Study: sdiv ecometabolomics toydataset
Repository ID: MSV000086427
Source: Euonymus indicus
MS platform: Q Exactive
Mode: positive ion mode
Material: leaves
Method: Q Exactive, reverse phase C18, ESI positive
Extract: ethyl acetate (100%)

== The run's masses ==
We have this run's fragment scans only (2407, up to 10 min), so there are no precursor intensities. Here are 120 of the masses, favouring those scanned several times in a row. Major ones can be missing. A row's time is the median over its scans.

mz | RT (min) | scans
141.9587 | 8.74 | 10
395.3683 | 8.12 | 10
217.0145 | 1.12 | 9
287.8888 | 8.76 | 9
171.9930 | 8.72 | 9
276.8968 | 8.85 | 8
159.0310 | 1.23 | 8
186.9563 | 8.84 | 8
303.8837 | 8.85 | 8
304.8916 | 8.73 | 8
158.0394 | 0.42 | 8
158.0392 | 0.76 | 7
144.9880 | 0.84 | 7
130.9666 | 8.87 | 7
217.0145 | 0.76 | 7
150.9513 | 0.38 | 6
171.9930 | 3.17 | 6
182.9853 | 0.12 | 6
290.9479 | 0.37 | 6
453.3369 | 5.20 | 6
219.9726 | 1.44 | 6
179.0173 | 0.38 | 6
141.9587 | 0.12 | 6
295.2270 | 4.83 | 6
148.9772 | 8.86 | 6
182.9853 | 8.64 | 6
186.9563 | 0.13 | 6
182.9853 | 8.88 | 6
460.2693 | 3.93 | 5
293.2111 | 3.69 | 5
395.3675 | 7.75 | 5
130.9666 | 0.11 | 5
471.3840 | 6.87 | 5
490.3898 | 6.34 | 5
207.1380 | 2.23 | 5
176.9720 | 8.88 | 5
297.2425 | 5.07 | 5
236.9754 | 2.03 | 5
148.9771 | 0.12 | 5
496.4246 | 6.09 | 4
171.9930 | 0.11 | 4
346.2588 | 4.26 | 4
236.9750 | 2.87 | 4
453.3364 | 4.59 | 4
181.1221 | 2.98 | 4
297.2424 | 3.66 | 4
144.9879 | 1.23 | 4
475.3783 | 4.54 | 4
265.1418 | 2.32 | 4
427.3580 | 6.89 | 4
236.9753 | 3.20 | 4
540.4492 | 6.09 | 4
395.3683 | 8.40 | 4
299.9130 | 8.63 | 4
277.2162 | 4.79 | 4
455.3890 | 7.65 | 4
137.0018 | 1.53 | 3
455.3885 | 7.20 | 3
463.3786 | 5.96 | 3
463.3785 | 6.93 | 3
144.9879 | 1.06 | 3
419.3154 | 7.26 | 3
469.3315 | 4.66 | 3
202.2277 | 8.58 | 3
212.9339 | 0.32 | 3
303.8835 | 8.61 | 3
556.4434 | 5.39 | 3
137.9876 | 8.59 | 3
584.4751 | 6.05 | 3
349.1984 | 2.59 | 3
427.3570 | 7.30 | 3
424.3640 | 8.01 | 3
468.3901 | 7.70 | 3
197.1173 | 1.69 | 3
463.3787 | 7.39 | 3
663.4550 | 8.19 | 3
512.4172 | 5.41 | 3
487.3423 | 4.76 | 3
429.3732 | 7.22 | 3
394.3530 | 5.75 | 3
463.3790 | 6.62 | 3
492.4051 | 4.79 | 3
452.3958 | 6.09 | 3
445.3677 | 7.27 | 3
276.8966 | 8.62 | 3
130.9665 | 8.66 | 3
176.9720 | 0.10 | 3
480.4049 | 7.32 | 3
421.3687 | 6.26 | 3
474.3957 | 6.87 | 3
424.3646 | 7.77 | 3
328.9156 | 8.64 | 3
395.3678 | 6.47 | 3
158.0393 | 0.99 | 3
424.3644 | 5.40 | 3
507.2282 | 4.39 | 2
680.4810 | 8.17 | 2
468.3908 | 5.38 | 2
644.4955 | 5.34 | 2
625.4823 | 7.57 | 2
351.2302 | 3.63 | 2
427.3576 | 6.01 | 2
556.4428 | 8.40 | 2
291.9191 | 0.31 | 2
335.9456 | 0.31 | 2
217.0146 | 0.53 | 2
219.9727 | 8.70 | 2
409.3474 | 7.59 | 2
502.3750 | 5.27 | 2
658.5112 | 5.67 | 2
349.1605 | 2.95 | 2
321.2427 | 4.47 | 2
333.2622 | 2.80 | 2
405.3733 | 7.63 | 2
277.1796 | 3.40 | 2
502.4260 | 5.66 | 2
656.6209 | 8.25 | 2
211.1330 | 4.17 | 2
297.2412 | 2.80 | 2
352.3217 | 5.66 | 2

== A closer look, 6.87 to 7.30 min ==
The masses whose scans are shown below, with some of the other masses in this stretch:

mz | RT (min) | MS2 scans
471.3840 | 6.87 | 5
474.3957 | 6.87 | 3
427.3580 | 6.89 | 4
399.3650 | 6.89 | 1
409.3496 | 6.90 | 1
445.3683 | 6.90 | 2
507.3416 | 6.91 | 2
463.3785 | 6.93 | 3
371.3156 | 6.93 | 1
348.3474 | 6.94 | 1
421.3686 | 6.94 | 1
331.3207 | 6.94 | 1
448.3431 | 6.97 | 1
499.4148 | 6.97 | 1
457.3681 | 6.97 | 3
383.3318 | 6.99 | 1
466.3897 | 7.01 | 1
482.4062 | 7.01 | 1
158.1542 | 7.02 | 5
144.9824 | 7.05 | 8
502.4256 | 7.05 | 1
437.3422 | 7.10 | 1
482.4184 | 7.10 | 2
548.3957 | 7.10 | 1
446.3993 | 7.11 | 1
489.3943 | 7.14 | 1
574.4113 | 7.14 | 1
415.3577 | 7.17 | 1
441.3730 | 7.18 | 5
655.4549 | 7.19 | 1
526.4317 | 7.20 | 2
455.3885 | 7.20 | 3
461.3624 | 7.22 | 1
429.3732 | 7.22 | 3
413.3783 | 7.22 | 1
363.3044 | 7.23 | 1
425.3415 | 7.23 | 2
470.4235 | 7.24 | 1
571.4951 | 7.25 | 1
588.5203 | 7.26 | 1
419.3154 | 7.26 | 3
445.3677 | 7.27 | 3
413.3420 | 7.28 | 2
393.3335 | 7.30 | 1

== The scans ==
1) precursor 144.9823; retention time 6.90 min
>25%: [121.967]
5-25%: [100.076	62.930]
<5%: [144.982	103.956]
Likely inorganic or metal-containing ion. A better scan would help confirm this. Confidence 0.78.

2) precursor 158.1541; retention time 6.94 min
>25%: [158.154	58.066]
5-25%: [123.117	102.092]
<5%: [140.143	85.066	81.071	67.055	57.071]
[M+H]+ of C9H19NO, probably 2,2,6,6-Tetramethyl-4-piperidinol, CC1(C)CC(O)CC(C)(C)N1. Confidence 0.77.
Structure candidates for C9H19NO [M+H]+, most likely first: 2,2,6,6-Tetramethyl-4-piperidinol, CC1(C)CC(O)CC(C)(C)N1 (77%); something else (23%)
Fragment ions: 57.071 C4H9+ (loss of C5H11NO); 58.066 C3H8N+ (loss of C6H12O); 85.066 C5H9O+ (loss of C4H11N); 102.092 C5H12NO+ (loss of C4H8); 123.117 C9H15+ (loss of H2O + NH3); 158.154 C9H20NO+ precursor

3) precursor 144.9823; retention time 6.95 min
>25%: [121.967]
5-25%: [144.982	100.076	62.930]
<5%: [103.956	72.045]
Likely inorganic or metal-containing ion. A better scan would help confirm this. Confidence 0.78.

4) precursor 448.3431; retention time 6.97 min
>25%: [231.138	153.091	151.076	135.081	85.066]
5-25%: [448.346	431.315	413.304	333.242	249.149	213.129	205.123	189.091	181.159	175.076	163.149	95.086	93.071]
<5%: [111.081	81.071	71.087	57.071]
Likely formula C27H42O4 ([M+NH4]+, ion C27H46NO4+). Confidence 0.83.
Fragment ions: 85.066 C5H9O+; 93.071 C7H9+; 95.086 C7H11+; 135.081 C9H11O+; 151.076 C9H11O2+; 153.091 C9H13O2+; 163.149 C12H19+; 175.076 C11H11O2+; 181.159 C12H21O+; 205.123 C13H17O2+; 213.129 C15H17O+; 231.138 C15H19O2+; 249.149 C15H21O3+ (loss of C12H25NO); 333.242 C21H33O3+ (loss of C6H13NO); 448.346 C27H46NO4+ precursor

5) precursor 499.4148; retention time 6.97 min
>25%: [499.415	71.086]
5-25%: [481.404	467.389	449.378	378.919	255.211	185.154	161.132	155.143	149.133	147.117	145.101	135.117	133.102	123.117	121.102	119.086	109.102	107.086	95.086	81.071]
The ion is C33H55O3+. Confidence 0.97.
Fragment ions: 71.086 C5H11+; 81.071 C6H9+; 95.086 C7H11+; 107.086 C8H11+; 109.102 C8H13+; 119.086 C9H11+; 121.102 C9H13+; 123.117 C9H15+; 133.102 C10H13+; 135.117 C10H15+; 145.101 C11H13+; 147.117 C11H15+; 149.133 C11H17+; 155.143 C10H19O+; 161.132 C12H17+; 185.154 C11H21O2+; 255.211 C19H27+; 449.378 C32H49O+; 467.389 C32H51O2+ (loss of CH4O); 481.404 C33H53O2+ (loss of H2O); 499.415 C33H55O3+ precursor

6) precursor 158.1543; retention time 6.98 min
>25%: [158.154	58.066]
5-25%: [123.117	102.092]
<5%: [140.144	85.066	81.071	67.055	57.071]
[M+H]+ of C9H19NO, probably 2,2,6,6-Tetramethyl-4-piperidinol, CC1(C)CC(O)CC(C)(C)N1. Confidence 0.77.
Structure candidates for C9H19NO [M+H]+, most likely first: 2,2,6,6-Tetramethyl-4-piperidinol, CC1(C)CC(O)CC(C)(C)N1 (77%); something else (23%)
Fragment ions: 57.071 C4H9+ (loss of C5H11NO); 58.066 C3H8N+ (loss of C6H12O); 81.071 C6H9+; 85.066 C5H9O+ (loss of C4H11N); 102.092 C5H12NO+ (loss of C4H8); 123.117 C9H15+ (loss of H2O + NH3); 158.154 C9H20NO+ precursor

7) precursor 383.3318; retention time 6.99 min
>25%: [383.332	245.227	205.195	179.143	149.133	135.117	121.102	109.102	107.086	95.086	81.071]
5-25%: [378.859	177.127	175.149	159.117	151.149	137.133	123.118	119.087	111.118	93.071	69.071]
The ion is C27H43O+. Another ion of the same compound would help confirm this. Confidence 0.92.
Fragment ions: 69.071 C5H9+; 81.071 C6H9+; 93.071 C7H9+; 95.086 C7H11+; 107.086 C8H11+; 109.102 C8H13+; 111.118 C8H15+; 119.087 C9H11+; 121.102 C9H13+; 123.118 C9H15+; 135.117 C10H15+; 137.133 C10H17+; 149.133 C11H17+; 151.149 C11H19+; 159.117 C12H15+; 175.149 C13H19+; 177.127 C12H17O+; 179.143 C12H19O+; 205.195 C15H25+ (loss of C12H18O); 245.227 C18H29+ (loss of C9H14O); 383.332 C27H43O+ precursor

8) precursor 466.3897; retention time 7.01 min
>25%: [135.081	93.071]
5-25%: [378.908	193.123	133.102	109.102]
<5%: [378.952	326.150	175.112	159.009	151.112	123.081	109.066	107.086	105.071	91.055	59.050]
Likely formula C28H48O4 ([M+NH4]+, ion C28H52NO4+). Confidence 0.73.
Fragment ions: 59.050 C3H7O+; 93.071 C7H9+; 105.071 C8H9+; 107.086 C8H11+; 109.102 C8H13+; 133.102 C10H13+; 135.081 C9H11O+; 175.112 C12H15O+; 193.123 C12H17O2+

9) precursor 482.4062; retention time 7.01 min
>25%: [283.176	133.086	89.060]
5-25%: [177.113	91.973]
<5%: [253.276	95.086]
Likely formula C25H52O7 ([M+NH4]+, ion C25H56NO7+). Confidence 0.93. Class: Organooxygen compounds.
Structure candidates for C25H52O7 [M+NH4]+, most likely first: CCCCCCCCCCCCCOCCOCCOCCOCCOCCOCCO (28%); CCCCCCCCCCCC(C)OCCOCCOCCOCCOCCOCCO (in silico) (6%); something else (66%)
Fragment ions: 95.086 C7H11+; 283.176 C12H27O7+ (loss of C13H29N)

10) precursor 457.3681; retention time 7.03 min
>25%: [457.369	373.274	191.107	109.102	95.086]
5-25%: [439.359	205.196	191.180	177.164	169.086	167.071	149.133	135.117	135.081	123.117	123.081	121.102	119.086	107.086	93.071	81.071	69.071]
The ion is C30H49O3+. Confidence 1.00.
Fragment ions: 69.071 C5H9+; 81.071 C6H9+; 93.071 C7H9+; 95.086 C7H11+; 107.086 C8H11+; 109.102 C8H13+; 119.086 C9H11+; 121.102 C9H13+; 123.081 C8H11O+; 123.117 C9H15+; 135.081 C9H11O+; 135.117 C10H15+; 149.133 C11H17+; 167.071 C9H11O3+; 169.086 C9H13O3+; 177.164 C13H21+; 191.107 C12H15O2+; 191.180 C14H23+; 205.196 C15H25+; 373.274 C24H37O3+ (loss of C6H12); 439.359 C30H47O2+ (loss of H2O); 457.369 C30H49O3+ precursor

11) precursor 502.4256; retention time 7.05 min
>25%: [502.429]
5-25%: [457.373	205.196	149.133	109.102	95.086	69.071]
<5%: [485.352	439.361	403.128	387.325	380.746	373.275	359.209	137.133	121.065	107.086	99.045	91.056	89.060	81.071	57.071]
Tentative composition C32H56NO3+. Confidence 0.74.
Fragment ions: 57.071 C4H9+; 69.071 C5H9+; 81.071 C6H9+; 95.086 C7H11+; 99.045 C5H7O2+; 107.086 C8H11+; 109.102 C8H13+; 121.065 C8H9O+; 137.133 C10H17+; 149.133 C11H17+; 205.196 C15H25+; 373.275 C24H37O3+ (loss of C8H19N); 502.429 C32H56NO3+ precursor

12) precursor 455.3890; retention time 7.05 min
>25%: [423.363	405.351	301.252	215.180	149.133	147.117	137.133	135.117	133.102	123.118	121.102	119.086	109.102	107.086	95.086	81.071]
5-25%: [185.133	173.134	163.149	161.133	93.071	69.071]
Formula candidates: C31H51O2+, score 0.87. If C31H51O2+: assigned product ions: 423.363 C30H47O+, 215.180 C16H23+, 185.133 C14H17+, 173.134 C13H17+, 163.149 C12H19+, 161.133 C12H17+, 149.133 C11H17+, 147.117 C11H15+, 137.133 C10H17+, 135.117 C10H15+, 133.102 C10H13+, 123.118 C9H15+, 121.102 C9H13+, 119.086 C9H11+, 109.102 C8H13+, 107.086 C8H11+, 95.086 C7H11+, 93.071 C7H9+, 81.071 C6H9+, 69.071 C5H9+. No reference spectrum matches.

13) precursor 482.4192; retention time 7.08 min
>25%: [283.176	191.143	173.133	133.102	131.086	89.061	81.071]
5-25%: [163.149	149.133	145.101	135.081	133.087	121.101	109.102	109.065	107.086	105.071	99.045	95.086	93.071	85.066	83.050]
Low-mass fragments fit 173.133 C13H17+, 163.149 C12H19+, 149.133 C11H17+, 145.101 C11H13+, 135.081 C9H11O+, 133.102 C10H13+, 133.087 C6H13O3+, 131.086 C10H11+, 121.101 C9H13+, 109.102 C8H13+, 109.065 C7H9O+, 107.086 C8H11+, 105.071 C8H9+, 99.045 C5H7O2+, 95.086 C7H11+, 93.071 C7H9+, 89.061 C4H9O2+, 85.066 C5H9O+, 83.050 C5H7O+. No confident formula. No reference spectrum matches.

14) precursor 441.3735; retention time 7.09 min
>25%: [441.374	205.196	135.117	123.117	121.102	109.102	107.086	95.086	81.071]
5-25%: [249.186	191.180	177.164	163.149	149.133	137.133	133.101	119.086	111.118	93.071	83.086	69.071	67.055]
The ion is C30H49O2+. Confidence 1.00.
Fragment ions: 67.055 C5H7+; 69.071 C5H9+; 81.071 C6H9+; 83.086 C6H11+; 93.071 C7H9+; 95.086 C7H11+; 107.086 C8H11+; 109.102 C8H13+; 111.118 C8H15+; 119.086 C9H11+; 121.102 C9H13+; 123.117 C9H15+; 133.101 C10H13+; 135.117 C10H15+; 137.133 C10H17+; 149.133 C11H17+; 163.149 C12H19+; 177.164 C13H21+; 191.180 C14H23+; 205.196 C15H25+; 249.186 C16H25O2+ (loss of C14H24); 441.374 C30H49O2+ precursor

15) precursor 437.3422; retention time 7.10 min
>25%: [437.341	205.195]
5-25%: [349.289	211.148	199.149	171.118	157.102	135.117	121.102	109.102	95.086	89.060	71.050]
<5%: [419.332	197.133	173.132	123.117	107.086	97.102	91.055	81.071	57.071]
The ion is C30H45O2+. Confidence 0.99.
Fragment ions: 57.071 C4H9+; 71.050 C4H7O+; 81.071 C6H9+; 91.055 C7H7+; 95.086 C7H11+; 97.102 C7H13+; 107.086 C8H11+; 109.102 C8H13+; 121.102 C9H13+; 123.117 C9H15+; 135.117 C10H15+; 157.102 C12H13+; 171.118 C13H15+; 173.132 C13H17+; 197.133 C15H17+; 199.149 C15H19+; 205.195 C15H25+; 211.148 C16H19+; 349.289 C26H37+ (loss of C4H8O2); 419.332 C30H43O+ (loss of H2O); 437.341 C30H45O2+ precursor

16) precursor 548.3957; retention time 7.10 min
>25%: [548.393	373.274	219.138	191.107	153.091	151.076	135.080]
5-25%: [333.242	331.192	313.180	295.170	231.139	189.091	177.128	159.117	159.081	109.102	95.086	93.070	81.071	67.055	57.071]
Low-mass fragments fit 159.117 C12H15+, 109.102 C8H13+, 95.086 C7H11+, 93.070 C7H9+, 81.071 C6H9+, 67.055 C5H7+. Formula candidates: C32H54NO6+, score 0.50. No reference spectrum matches.

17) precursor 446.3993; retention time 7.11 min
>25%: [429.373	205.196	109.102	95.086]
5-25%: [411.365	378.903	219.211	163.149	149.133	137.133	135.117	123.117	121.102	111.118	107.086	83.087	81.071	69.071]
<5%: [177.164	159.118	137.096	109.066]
The ion is C29H52NO2+. Confidence 1.00.
Fragment ions: 69.071 C5H9+; 81.071 C6H9+; 83.087 C6H11+; 95.086 C7H11+; 107.086 C8H11+; 109.066 C7H9O+; 109.102 C8H13+; 111.118 C8H15+; 121.102 C9H13+; 123.117 C9H15+; 135.117 C10H15+; 137.133 C10H17+; 149.133 C11H17+; 159.118 C12H15+; 163.149 C12H19+; 177.164 C13H21+; 205.196 C15H25+; 219.211 C16H27+; 411.365 C29H47O+ (loss of H2O + NH3); 429.373 C29H49O2+ (loss of NH3)

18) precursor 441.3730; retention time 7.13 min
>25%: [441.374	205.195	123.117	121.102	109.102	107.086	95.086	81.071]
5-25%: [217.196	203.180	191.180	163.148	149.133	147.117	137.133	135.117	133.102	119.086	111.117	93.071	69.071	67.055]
The ion is C30H49O2+. Confidence 1.00.
Fragment ions: 67.055 C5H7+; 69.071 C5H9+; 81.071 C6H9+; 93.071 C7H9+; 95.086 C7H11+; 107.086 C8H11+; 109.102 C8H13+; 111.117 C8H15+; 119.086 C9H11+; 121.102 C9H13+; 123.117 C9H15+; 133.102 C10H13+; 135.117 C10H15+; 137.133 C10H17+; 147.117 C11H15+; 149.133 C11H17+; 163.148 C12H19+; 191.180 C14H23+; 203.180 C15H23+; 205.195 C15H25+; 217.196 C16H25+; 441.374 C30H49O2+ precursor

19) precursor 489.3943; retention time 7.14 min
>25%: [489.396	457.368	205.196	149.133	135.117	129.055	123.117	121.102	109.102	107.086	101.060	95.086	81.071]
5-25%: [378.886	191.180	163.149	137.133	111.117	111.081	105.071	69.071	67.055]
Tentative composition C31H53O4+. Confidence 0.82.
Fragment ions: 67.055 C5H7+; 69.071 C5H9+; 81.071 C6H9+; 95.086 C7H11+; 101.060 C5H9O2+; 105.071 C8H9+; 107.086 C8H11+; 109.102 C8H13+; 111.081 C7H11O+; 111.117 C8H15+; 121.102 C9H13+; 123.117 C9H15+; 129.055 C6H9O3+; 135.117 C10H15+; 137.133 C10H17+; 149.133 C11H17+; 163.149 C12H19+; 191.180 C14H23+; 205.196 C15H25+; 457.368 C30H49O3+ (loss of CH4O); 489.396 C31H53O4+ precursor

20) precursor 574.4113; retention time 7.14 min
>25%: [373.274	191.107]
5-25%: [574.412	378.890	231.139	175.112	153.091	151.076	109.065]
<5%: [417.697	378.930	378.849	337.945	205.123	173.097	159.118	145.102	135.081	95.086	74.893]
Formula candidates: C34H56NO6+, score 0.55. If C34H56NO6+: assigned product ions: 373.274 C24H37O3+, 231.139 C15H19O2+, 191.107 C12H15O2+, 175.112 C12H15O+, 153.091 C9H13O2+, 151.076 C9H11O2+, 109.065 C7H9O+. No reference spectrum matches.

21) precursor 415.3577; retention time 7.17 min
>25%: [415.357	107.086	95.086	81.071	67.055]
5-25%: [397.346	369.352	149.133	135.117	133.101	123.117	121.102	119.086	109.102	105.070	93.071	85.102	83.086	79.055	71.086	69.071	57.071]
Likely formula C28H46O2 ([M+H]+, ion C28H47O2+). Confidence 0.84.
Structure candidates for C28H46O2 [M+H]+, most likely first: 7-Ketocampesterol, CC(C)C(C)CCC(C)C1CCC2C3C(=O)C=C4CC(O)CCC4(C)C3CCC12C (12%); CC(C)C(C)CCC(C)C1CCC2C3C(C=O)=C4CC(O)CCC4(C)C3CCC12C (10%); 5a-Campestan-3,6-dion, CC(C)C(C)CCC(C)C1CCC2C3CC(=O)C4CC(=O)CCC4(C)C3CCC12C (4%); CCC(CCCC1CCC2C3C(=O)C=C4CC(O)CCC4(C)C3CCC12C)C(C)C (4%); CC(CCCC(C)(C)C)C1CCC2C3C(=O)C=C4CC(O)CCC4(C)C3CCC12C (3%); something else (67%)
Fragment ions: 57.071 C4H9+; 67.055 C5H7+; 69.071 C5H9+; 71.086 C5H11+; 79.055 C6H7+; 81.071 C6H9+; 83.086 C6H11+; 85.102 C6H13+; 93.071 C7H9+; 95.086 C7H11+; 105.070 C8H9+; 107.086 C8H11+; 109.102 C8H13+; 119.086 C9H11+; 121.102 C9H13+; 123.117 C9H15+; 133.101 C10H13+; 135.117 C10H15+; 149.133 C11H17+; 369.352 C27H45+ (loss of CH2O2); 415.357 C28H47O2+ precursor

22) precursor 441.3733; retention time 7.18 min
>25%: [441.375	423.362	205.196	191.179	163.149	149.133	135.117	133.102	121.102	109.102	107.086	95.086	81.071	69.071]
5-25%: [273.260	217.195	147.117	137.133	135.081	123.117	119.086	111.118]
The ion is C30H49O2+. Confidence 1.00. Class: Prenol lipids.
Fragment ions: 69.071 C5H9+; 81.071 C6H9+; 95.086 C7H11+; 107.086 C8H11+; 109.102 C8H13+; 111.118 C8H15+; 119.086 C9H11+; 121.102 C9H13+; 123.117 C9H15+; 133.102 C10H13+; 135.081 C9H11O+; 135.117 C10H15+; 137.133 C10H17+; 147.117 C11H15+; 149.133 C11H17+; 163.149 C12H19+; 191.179 C14H23+; 205.196 C15H25+; 217.195 C16H25+; 423.362 C30H47O+ (loss of H2O); 441.375 C30H49O2+ precursor

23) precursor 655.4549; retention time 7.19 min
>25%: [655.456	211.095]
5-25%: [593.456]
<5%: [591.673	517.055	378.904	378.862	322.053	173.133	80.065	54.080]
Low-mass fragments fit 173.133 C13H17+. Formula candidates: C38H64NaO7+, score 0.19. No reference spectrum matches.

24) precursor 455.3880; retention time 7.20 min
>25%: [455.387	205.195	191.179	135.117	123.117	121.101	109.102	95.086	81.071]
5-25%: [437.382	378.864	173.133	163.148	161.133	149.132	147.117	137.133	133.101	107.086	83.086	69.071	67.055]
The ion is C31H51O2+. Confidence 0.96.
Fragment ions: 67.055 C5H7+; 69.071 C5H9+; 81.071 C6H9+; 83.086 C6H11+; 95.086 C7H11+; 107.086 C8H11+; 109.102 C8H13+; 121.101 C9H13+; 123.117 C9H15+; 133.101 C10H13+; 135.117 C10H15+; 137.133 C10H17+; 147.117 C11H15+; 149.132 C11H17+; 161.133 C12H17+; 163.148 C12H19+; 173.133 C13H17+; 191.179 C14H23+; 205.195 C15H25+; 455.387 C31H51O2+ precursor

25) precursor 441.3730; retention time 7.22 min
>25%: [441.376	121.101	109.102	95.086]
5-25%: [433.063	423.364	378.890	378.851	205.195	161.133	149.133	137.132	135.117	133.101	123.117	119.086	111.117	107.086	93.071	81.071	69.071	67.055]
The ion is C30H49O2+. Confidence 1.00.
Fragment ions: 67.055 C5H7+; 69.071 C5H9+; 81.071 C6H9+; 93.071 C7H9+; 95.086 C7H11+; 107.086 C8H11+; 109.102 C8H13+; 111.117 C8H15+; 119.086 C9H11+; 121.101 C9H13+; 123.117 C9H15+; 133.101 C10H13+; 135.117 C10H15+; 137.132 C10H17+; 149.133 C11H17+; 161.133 C12H17+; 205.195 C15H25+; 423.364 C30H47O+ (loss of H2O); 441.376 C30H49O2+ precursor

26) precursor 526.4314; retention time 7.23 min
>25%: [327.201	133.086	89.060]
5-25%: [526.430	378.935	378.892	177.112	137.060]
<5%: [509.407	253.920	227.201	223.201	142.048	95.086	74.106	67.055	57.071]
Likely formula C27H56O8 ([M+NH4]+, ion C27H60NO8+). Confidence 0.96.
Structure candidates for C27H56O8 [M+NH4]+, most likely first: CCCCCCCCCCCCCOCCOCCOCCOCCOCCOCCOCCO (19%); CCCCCCCCCCCC(C)OCCOCCOCCOCCOCCOCCOCCO (in silico) (10%); something else (71%)
Fragment ions: 137.060 C8H9O2+; 327.201 C14H31O8+ (loss of C13H29N); 526.430 C27H60NO8+ precursor

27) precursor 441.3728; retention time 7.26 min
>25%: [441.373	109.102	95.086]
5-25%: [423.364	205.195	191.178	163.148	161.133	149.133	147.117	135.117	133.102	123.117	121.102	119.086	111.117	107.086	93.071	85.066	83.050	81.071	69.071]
The ion is C30H49O2+. Confidence 1.00.
Fragment ions: 69.071 C5H9+; 81.071 C6H9+; 83.050 C5H7O+; 85.066 C5H9O+; 93.071 C7H9+; 95.086 C7H11+; 107.086 C8H11+; 109.102 C8H13+; 111.117 C8H15+; 119.086 C9H11+; 121.102 C9H13+; 123.117 C9H15+; 133.102 C10H13+; 135.117 C10H15+; 147.117 C11H15+; 149.133 C11H17+; 161.133 C12H17+; 163.148 C12H19+; 205.195 C15H25+; 423.364 C30H47O+ (loss of H2O); 441.373 C30H49O2+ precursor

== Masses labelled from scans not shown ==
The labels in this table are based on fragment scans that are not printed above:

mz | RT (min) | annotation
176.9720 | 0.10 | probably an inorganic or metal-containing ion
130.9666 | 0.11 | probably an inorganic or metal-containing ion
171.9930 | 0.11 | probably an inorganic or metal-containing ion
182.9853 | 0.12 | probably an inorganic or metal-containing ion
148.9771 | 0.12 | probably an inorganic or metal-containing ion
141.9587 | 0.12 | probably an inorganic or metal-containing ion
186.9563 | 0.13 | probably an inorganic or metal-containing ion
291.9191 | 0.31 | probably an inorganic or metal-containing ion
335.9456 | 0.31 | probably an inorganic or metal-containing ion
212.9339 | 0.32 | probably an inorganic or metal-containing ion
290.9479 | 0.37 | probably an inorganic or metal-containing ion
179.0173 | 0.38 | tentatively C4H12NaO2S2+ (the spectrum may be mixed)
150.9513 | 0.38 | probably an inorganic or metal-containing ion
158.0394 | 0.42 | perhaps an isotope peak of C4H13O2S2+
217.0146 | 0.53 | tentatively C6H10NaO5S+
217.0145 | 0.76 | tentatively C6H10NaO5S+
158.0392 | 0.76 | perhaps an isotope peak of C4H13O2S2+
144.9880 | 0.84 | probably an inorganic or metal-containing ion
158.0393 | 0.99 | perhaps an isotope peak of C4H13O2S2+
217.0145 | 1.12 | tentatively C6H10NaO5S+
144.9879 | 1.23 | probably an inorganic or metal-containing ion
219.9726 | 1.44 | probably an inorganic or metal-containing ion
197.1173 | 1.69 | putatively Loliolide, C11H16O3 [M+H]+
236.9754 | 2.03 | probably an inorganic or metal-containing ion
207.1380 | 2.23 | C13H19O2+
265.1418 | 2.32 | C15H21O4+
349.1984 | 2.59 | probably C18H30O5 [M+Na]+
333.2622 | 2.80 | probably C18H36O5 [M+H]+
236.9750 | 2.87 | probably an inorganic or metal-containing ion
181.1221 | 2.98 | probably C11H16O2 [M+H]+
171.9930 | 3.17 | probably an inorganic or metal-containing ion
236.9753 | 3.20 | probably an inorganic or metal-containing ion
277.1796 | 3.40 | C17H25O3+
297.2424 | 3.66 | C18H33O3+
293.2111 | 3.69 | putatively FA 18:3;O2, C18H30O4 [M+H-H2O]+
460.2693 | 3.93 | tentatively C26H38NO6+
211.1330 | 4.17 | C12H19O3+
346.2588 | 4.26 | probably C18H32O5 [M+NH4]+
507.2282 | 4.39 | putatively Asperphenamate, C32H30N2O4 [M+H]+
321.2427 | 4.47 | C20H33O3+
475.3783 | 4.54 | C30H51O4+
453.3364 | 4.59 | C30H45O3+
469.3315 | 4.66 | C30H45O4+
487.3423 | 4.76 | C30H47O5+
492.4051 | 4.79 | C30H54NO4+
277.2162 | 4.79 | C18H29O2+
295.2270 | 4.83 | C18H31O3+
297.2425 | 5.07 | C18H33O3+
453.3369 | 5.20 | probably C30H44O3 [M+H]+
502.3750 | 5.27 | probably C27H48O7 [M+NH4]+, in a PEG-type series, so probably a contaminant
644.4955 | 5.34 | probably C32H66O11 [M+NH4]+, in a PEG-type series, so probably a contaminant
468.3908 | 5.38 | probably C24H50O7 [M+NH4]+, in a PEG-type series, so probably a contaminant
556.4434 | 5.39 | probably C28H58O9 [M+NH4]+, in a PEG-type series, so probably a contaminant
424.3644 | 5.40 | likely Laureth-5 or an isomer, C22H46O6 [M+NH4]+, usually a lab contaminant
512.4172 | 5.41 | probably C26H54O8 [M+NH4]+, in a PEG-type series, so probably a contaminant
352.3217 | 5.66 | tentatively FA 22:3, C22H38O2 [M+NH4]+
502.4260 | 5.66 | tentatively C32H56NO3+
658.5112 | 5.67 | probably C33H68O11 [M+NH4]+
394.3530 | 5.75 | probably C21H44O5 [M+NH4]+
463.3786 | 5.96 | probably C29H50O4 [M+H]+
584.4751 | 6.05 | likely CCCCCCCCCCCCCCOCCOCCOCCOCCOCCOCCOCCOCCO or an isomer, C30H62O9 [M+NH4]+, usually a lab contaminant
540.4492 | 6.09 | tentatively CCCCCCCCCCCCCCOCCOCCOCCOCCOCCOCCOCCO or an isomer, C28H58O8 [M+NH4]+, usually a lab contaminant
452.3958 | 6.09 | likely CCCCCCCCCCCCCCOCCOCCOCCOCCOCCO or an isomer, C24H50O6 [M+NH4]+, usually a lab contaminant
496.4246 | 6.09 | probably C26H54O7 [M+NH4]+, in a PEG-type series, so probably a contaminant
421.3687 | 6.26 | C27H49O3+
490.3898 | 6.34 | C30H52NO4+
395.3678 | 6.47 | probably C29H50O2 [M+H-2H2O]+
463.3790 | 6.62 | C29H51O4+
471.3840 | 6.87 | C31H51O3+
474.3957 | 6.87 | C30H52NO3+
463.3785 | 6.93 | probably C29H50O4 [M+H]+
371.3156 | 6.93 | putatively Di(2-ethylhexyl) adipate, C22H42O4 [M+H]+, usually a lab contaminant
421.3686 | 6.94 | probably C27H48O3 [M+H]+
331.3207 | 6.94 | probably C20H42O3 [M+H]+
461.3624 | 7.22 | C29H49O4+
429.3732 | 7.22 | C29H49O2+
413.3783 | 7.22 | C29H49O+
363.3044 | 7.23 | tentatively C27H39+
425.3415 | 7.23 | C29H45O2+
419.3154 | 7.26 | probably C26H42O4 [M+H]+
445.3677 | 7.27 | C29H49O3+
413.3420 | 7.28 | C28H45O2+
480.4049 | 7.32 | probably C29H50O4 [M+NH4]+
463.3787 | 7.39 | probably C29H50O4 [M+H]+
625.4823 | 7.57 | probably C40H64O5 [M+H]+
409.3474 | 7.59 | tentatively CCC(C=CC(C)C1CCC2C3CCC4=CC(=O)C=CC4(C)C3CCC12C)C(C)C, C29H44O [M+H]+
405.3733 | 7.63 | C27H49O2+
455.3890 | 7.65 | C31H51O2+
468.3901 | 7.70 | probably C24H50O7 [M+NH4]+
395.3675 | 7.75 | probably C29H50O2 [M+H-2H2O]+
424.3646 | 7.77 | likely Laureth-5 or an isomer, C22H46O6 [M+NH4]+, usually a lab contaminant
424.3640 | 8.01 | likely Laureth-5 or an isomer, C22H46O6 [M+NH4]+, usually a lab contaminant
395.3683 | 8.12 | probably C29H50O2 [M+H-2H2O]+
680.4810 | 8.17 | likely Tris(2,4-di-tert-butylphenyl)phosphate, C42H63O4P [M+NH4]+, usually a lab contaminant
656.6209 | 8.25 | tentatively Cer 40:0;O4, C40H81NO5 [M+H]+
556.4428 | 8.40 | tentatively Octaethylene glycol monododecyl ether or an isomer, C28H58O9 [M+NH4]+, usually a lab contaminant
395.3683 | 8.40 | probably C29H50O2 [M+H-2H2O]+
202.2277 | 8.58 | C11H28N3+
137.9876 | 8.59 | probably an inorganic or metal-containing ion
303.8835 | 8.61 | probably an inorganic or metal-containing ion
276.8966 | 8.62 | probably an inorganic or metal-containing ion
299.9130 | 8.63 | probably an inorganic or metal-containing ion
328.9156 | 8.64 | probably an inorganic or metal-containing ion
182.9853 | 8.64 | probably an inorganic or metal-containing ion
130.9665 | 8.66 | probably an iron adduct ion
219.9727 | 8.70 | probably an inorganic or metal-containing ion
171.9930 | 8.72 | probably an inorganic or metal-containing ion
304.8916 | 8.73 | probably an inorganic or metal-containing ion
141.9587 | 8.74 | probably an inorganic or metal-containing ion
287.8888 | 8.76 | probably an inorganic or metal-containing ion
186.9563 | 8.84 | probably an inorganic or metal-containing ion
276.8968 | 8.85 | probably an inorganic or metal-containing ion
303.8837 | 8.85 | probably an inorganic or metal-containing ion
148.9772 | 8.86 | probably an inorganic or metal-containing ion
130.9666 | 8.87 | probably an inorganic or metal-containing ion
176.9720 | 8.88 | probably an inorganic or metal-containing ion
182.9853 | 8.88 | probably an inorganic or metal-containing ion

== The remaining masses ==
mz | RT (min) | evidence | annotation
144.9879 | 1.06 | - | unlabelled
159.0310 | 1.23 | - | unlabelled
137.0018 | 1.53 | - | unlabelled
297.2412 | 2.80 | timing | probably [M+H-2H2O]+ of the molecule that gives 333.2622 (C18H36O5)
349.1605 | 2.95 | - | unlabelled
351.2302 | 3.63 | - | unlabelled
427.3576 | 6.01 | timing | probably [M+H-2H2O]+ of the molecule that gives 463.3786 (C29H50O4)
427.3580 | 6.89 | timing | probably [M+H-2H2O]+ of the molecule that gives 463.3785 (C29H50O4)
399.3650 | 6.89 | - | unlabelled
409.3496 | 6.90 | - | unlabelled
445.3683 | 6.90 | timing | probably [M+H-H2O]+ of the molecule that gives 463.3785 (C29H50O4)
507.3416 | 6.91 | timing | probably [M+2Na-H]+ of the molecule that gives 463.3785 (C29H50O4)
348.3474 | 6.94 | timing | probably [M+NH4]+ of the molecule that gives 331.3207 (C20H42O3)
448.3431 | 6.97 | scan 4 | probably C27H42O4 [M+NH4]+
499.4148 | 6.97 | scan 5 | C33H55O3+
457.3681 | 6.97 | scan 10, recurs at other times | C30H49O3+ (perhaps background, or a peak's tail)
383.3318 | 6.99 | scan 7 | probably C27H43O+
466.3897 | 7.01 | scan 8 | probably C28H48O4 [M+NH4]+
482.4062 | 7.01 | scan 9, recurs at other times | probably C25H52O7 [M+NH4]+ (perhaps background, or a peak's tail)
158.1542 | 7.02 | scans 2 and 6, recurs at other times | likely 2,2,6,6-Tetramethyl-4-piperidinol, C9H19NO [M+H]+, usually a lab contaminant (perhaps background, or a peak's tail)
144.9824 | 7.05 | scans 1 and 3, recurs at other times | probably an inorganic or metal-containing ion (perhaps background, or a peak's tail)
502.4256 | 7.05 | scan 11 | tentatively C32H56NO3+
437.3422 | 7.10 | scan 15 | C30H45O2+
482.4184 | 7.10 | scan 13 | unlabelled
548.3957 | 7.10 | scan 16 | unlabelled
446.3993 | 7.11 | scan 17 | C29H52NO2+
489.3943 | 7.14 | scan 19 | tentatively C31H53O4+
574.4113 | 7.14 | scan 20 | unlabelled
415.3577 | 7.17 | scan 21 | probably C28H46O2 [M+H]+
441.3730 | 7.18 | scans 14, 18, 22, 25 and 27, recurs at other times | C30H49O2+ (perhaps background, or a peak's tail)
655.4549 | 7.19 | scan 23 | unlabelled
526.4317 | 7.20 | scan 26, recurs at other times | probably C27H56O8 [M+NH4]+ (perhaps background, or a peak's tail)
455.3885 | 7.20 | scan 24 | C31H51O2+
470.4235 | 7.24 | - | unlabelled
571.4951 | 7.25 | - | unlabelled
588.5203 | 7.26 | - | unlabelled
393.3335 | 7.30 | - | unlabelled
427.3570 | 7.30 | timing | probably [M+H-2H2O]+ of the molecule that gives 463.3787 (C29H50O4)
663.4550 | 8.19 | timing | probably [M+H]+ of the molecule that gives 680.4810 (likely Tris(2,4-di-tert-butylphenyl)phosphate), usually a lab contaminant

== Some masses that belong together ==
- At 2.80 min, 2 masses probably come from one molecule, C18H36O5: 333.2622 [M+H]+ and 297.2412 [M+H-2H2O]+.
- At 5.96 min, 2 masses probably come from one molecule, C29H50O4: 463.3786 [M+H]+ and 427.3576 [M+H-2H2O]+.
- At 6.93 min, 4 masses probably come from one molecule, C29H50O4: 463.3785 [M+H]+, 445.3683 [M+H-H2O]+, 427.3580 [M+H-2H2O]+ and 507.3416 [M+2Na-H]+.
- At 6.94 min, 2 masses probably come from one molecule, C20H42O3: 331.3207 [M+H]+ and 348.3474 [M+NH4]+.
- At 7.39 min, 2 masses probably come from one molecule, C29H50O4: 463.3787 [M+H]+ and 427.3570 [M+H-2H2O]+.
- At 8.17 min, 2 masses probably come from one molecule, likely Tris(2,4-di-tert-butylphenyl)phosphate (C42H63O4P), usually a lab contaminant: 680.4810 [M+NH4]+ and 663.4550 [M+H]+.